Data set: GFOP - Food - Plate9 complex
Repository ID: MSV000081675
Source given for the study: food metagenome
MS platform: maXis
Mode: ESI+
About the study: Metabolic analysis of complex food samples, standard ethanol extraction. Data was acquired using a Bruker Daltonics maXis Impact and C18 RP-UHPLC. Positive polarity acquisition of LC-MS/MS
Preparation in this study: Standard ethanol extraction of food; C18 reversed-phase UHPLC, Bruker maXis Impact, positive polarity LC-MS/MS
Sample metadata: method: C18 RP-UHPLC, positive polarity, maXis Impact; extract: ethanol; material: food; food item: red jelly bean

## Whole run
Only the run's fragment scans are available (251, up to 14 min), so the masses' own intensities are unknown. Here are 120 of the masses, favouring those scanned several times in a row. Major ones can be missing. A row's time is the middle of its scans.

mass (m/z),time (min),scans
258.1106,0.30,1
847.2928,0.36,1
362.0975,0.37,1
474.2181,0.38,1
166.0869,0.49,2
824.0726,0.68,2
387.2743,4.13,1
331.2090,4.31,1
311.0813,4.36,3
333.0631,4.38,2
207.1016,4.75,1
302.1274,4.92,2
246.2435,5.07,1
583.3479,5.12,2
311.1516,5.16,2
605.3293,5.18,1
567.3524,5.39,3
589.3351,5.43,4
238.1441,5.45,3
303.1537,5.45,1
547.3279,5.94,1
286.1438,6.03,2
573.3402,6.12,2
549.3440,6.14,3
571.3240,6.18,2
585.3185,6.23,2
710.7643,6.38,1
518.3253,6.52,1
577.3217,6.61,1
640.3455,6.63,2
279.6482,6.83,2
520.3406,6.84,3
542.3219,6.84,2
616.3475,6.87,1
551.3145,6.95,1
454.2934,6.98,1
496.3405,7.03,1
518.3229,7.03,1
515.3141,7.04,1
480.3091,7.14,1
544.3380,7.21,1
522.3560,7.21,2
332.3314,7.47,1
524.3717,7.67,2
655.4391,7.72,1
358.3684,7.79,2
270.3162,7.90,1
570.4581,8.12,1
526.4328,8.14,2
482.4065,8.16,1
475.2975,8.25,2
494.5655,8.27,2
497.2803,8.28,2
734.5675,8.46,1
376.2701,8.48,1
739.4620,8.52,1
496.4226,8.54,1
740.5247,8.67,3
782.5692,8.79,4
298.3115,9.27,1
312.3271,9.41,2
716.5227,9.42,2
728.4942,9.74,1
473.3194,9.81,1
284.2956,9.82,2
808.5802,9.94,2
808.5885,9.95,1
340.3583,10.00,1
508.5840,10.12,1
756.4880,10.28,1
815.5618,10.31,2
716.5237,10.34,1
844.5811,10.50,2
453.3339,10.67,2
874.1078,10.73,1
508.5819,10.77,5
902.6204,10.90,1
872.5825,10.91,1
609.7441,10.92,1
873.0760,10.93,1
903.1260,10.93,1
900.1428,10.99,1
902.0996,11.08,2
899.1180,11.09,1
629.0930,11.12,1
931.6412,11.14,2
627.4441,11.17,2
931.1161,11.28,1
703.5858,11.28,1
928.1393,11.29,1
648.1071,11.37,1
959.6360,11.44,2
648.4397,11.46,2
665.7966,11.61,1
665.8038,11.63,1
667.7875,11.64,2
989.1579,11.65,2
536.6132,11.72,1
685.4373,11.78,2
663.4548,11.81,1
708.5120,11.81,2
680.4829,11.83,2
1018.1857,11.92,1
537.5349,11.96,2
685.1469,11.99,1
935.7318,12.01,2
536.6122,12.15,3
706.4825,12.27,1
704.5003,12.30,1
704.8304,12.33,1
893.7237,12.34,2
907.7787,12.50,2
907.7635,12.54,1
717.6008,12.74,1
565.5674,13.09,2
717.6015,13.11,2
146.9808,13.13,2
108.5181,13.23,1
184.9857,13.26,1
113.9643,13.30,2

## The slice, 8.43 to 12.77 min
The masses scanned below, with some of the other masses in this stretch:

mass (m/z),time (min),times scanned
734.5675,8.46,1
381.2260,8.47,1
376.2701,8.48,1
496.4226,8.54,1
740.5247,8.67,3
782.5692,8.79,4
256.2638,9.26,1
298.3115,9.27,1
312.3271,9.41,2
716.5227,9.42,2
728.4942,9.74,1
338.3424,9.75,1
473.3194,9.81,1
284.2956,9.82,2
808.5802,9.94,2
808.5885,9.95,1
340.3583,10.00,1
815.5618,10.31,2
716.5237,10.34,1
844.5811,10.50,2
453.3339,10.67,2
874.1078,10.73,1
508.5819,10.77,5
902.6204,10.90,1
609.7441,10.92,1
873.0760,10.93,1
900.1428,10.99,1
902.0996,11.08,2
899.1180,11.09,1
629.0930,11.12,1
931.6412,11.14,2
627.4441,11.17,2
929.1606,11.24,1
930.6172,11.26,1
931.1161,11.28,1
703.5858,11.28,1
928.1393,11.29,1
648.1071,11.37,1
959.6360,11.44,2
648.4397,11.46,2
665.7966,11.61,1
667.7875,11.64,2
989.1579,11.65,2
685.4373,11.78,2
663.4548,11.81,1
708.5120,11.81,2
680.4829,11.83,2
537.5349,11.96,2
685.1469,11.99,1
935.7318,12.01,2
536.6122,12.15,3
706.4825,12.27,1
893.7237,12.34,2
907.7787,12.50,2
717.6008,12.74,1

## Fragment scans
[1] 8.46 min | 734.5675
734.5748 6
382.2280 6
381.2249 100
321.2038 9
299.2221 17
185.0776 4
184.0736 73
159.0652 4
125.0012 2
[M+H]+ of PC 32:0, C40H80NO8P (rule-based lipid annotation). Sum composition; the individual chains are not resolved.
Assigned peaks:
  184.0736 C5H15NO4P+
  299.2221 C17H31O4+
  734.5748 precursor

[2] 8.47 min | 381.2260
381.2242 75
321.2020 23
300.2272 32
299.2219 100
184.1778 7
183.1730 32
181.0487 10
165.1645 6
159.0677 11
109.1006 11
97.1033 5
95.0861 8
Ion formula probably C19H34NaO6+.

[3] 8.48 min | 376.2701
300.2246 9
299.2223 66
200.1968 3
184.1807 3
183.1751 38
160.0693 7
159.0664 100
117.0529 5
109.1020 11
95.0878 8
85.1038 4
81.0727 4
C19H38NO6+; most likely C19H34O6 as [M+NH4]+. No structure assigned. Likely class: Glycerolipids.
Assigned peaks:
  109.1020 C8H13+
  159.0664 C7H11O4+
  183.1751 C12H23O+
  299.2223 C17H31O4+

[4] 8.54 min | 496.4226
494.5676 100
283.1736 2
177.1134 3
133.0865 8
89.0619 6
Ion formula probably C26H58NO7+. This scan alone may not settle the call. Much of the strong signal is not assigned to this ion.

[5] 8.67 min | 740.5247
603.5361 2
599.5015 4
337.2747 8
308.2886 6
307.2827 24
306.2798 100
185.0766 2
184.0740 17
Tentatively LNAPE 18:2/N-18:2, CCCCCC=CCC=CCCCCCCCC(=O)NCCOP(=O)(O)OCC(O)COC(=O)CCCCCCCC=CCC=CCCCCC or a related isomer (C41H74NO8P, [M+H]+). Likely class: Glycerophospholipids.
Assigned peaks:
  184.0740 C5H15NO4P+
  306.2798 C20H36NO+
  337.2747 C21H37O3+

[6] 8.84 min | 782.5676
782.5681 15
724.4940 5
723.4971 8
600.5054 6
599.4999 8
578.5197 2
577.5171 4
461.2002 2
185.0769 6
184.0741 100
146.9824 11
The ion is C42H82NNaO8P+. Likely class: Glycerophospholipids.
Assigned peaks:
  146.9824 C2H5NaO4P+
  577.5171 C35H70NaO4+
  723.4971 C39H73NaO8P+
  724.4940 C38H72NNaO8P+
  782.5681 precursor

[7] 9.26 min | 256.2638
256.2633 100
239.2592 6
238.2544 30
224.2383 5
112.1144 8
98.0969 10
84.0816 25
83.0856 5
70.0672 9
The ion is C16H34NO+.
Assigned peaks:
  83.0856 C6H11+
  84.0816 C5H10N+
  98.0969 C6H12N+
  224.2383 C15H30N+
  238.2544 C16H32N+
  256.2633 precursor

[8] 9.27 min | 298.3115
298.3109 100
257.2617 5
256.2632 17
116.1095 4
The ion is C19H40NO+. This scan alone may not settle the call.

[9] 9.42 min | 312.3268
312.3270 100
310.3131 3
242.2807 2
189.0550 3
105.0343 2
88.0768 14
The ion is C20H42NO+.
Assigned peaks:
  88.0768 C4H10NO+
  312.3270 precursor
Candidates for C20H41NO [M+H]+, with the chance of each:
  4-hexadecylmorpholine, CCCCCCCCCCCCCCCCN1CCOCC1 14%
  other 86%

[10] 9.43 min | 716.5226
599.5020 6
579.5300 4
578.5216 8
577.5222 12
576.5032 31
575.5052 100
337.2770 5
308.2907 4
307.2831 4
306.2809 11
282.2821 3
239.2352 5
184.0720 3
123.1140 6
Level 3: PE 34:2 | C39H74NO8P | [M+H]+.
Assigned peaks:
  306.2809 C20H36NO+
  575.5052 C37H67O4+
  577.5222 C37H69O4+

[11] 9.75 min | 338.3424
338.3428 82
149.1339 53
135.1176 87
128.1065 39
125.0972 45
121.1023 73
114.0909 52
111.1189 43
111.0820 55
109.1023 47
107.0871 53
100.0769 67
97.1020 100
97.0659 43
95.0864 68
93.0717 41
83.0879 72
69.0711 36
C22H44NO+; most likely C22H43NO as [M+H]+. No structure assigned. Likely class: Fatty Acyls. This scan alone may not settle the call.
Assigned peaks:
  69.0711 C5H9+
  95.0864 C7H11+
  97.0659 C6H9O+
  97.1020 C7H13+
  100.0769 C5H10NO+
  109.1023 C8H13+
  114.0909 C6H12NO+
  121.1023 C9H13+
  125.0972 C8H13O+
  135.1176 C10H15+
  149.1339 C11H17+
  338.3428 precursor

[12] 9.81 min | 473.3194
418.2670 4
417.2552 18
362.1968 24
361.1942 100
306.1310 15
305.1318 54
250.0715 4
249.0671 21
C29H46O3P+; most likely C29H45O3P as [M+H]+. No structure assigned. Likely class: Benzene and substituted derivatives.
Assigned peaks:
  305.1318 C17H22O3P+
  361.1942 C21H30O3P+
Candidates for C29H45O3P [M+H]+, with the chance of each:
  CC(C)(C)c1ccc(OP(C)(=O)Oc2ccc(C(C)(C)C)cc2C(C)(C)C)c(C(C)(C)C)c1 25%
  bis(2,4-ditert-butylphenyl) methyl phosphite, COP(Oc1ccc(C(C)(C)C)cc1C(C)(C)C)Oc1ccc(C(C)(C)C)cc1C(C)(C)C 14%
  Cc1cc(C(C)(C)C)c(OP(O)Oc2ccc(C(C)(C)C)cc2C(C)(C)C)c(C(C)(C)C)c1 11%
  other 50%

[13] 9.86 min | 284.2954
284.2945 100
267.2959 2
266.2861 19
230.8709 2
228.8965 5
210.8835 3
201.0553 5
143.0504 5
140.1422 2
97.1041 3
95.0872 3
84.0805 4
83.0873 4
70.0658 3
C18H38NO+; most likely C18H37NO as [M+H]+. No structure assigned.

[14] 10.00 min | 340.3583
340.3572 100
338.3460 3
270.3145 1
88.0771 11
The ion is C22H46NO+. This scan alone may not settle the call.

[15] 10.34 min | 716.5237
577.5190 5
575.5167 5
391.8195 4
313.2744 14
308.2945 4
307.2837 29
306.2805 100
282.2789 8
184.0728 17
C39H75NO8P+; most likely C39H74NO8P as [M+H]+. No structure assigned. Likely class: Glycerophospholipids.
Assigned peaks:
  306.2805 C20H36NO+
  313.2744 C19H37O3+
  575.5167 C34H72O4P+

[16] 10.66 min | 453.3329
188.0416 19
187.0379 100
Ion formula probably C28H46NaO3+. This ion alone may not settle the call.
Assigned peaks:
  187.0379 C9H8NaO3+

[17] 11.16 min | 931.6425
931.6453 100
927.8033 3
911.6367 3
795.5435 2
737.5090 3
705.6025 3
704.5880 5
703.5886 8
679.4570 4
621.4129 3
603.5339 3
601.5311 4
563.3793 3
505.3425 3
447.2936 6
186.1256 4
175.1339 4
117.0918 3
Mass differences fit HF to 911.6367. Small ions: 117.0918 C6H13O2+.

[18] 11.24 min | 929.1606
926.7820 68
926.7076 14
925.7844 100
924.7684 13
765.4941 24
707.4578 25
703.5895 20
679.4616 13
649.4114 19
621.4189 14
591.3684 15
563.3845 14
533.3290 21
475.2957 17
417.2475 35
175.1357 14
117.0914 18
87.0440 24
Small ions: 117.0914 C6H13O2+, 87.0440 C4H7O2+.

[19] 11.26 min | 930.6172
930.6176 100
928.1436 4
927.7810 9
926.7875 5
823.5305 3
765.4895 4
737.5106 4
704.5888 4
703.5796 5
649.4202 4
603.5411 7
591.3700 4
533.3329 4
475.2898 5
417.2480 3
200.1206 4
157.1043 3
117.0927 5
Unassigned.

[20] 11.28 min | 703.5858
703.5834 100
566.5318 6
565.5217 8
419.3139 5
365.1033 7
Ion formula probably C42H80NaO6+.

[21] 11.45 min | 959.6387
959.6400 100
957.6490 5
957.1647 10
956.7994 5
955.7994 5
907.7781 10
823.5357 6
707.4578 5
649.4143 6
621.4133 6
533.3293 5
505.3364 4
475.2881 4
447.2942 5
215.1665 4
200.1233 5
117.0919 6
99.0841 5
Small ions: 117.0919 C6H13O2+.

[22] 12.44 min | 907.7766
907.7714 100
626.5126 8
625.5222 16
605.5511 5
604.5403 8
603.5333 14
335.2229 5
C57H104NaO6+; most likely C57H104O6 as [M+Na]+. No structure assigned. Likely class: Glycerolipids.
Assigned peaks:
  335.2229 C20H31O4+
  603.5333 C37H72NaO4+
  625.5222 C41H69O4+
  907.7714 precursor

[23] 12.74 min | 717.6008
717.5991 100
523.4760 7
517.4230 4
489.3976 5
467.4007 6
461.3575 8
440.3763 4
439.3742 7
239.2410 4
Ion formula probably C43H82NaO6+.

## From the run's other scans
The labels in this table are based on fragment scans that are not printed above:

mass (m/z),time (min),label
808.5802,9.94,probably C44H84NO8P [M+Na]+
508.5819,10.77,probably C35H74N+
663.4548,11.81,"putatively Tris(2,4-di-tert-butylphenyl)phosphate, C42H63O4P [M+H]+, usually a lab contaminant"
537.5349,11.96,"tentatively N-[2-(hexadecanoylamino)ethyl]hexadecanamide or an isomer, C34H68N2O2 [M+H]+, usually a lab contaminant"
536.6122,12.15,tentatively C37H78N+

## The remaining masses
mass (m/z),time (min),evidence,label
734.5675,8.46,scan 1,"PC 32:0, C40H80NO8P [M+H]+"
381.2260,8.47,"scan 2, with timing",probably [M+Na]+ of the molecule that gives 376.2701 (C19H34O6)
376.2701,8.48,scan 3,probably C19H34O6 [M+NH4]+
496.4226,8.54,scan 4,tentatively C26H58NO7+ (the spectrum may be mixed)
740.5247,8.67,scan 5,"tentatively LNAPE 18:2/N-18:2 or an isomer, C41H74NO8P [M+H]+"
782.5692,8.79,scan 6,C42H82NNaO8P+
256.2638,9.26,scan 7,C16H34NO+
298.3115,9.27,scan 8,probably C19H40NO+
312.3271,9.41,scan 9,C20H42NO+
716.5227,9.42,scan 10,"PE 34:2, C39H74NO8P [M+H]+"
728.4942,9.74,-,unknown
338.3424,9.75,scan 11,probably C22H43NO [M+H]+
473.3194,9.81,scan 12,probably C29H45O3P [M+H]+
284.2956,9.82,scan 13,probably C18H37NO [M+H]+
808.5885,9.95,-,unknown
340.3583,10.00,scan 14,probably C22H46NO+
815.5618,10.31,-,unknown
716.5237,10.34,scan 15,probably C39H74NO8P [M+H]+
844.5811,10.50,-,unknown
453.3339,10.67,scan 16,tentatively C28H46NaO3+
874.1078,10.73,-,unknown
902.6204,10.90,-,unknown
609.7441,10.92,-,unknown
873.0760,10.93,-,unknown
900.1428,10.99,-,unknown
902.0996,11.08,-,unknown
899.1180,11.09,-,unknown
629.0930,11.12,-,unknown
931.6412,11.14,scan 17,unknown
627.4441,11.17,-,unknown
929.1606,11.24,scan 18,unknown
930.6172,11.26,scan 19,unknown
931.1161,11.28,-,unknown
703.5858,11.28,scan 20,tentatively C42H80NaO6+
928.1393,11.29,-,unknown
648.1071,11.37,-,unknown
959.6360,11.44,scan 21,unknown
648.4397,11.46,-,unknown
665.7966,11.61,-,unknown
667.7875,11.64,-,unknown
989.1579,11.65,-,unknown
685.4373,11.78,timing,"probably [M+Na]+ of the molecule that gives 663.4548 (putatively Tris(2,4-di-tert-butylphenyl)phosphate), usually a lab contaminant"
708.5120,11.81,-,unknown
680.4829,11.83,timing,"probably [M+NH4]+ of the molecule that gives 663.4548 (putatively Tris(2,4-di-tert-butylphenyl)phosphate), usually a lab contaminant"
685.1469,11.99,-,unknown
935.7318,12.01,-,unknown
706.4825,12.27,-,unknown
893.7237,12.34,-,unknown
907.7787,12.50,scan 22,probably C57H104O6 [M+Na]+
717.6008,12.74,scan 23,tentatively C43H82NaO6+

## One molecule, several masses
- At 8.48 min, 2 masses probably come from one molecule, C19H34O6: 376.2701 [M+NH4]+ and 381.2260 [M+Na]+.
- At 11.81 min, 3 masses probably come from one molecule, putatively Tris(2,4-di-tert-butylphenyl)phosphate (C42H63O4P), usually a lab contaminant: 663.4548 [M+H]+, 685.4373 [M+Na]+ and 680.4829 [M+NH4]+.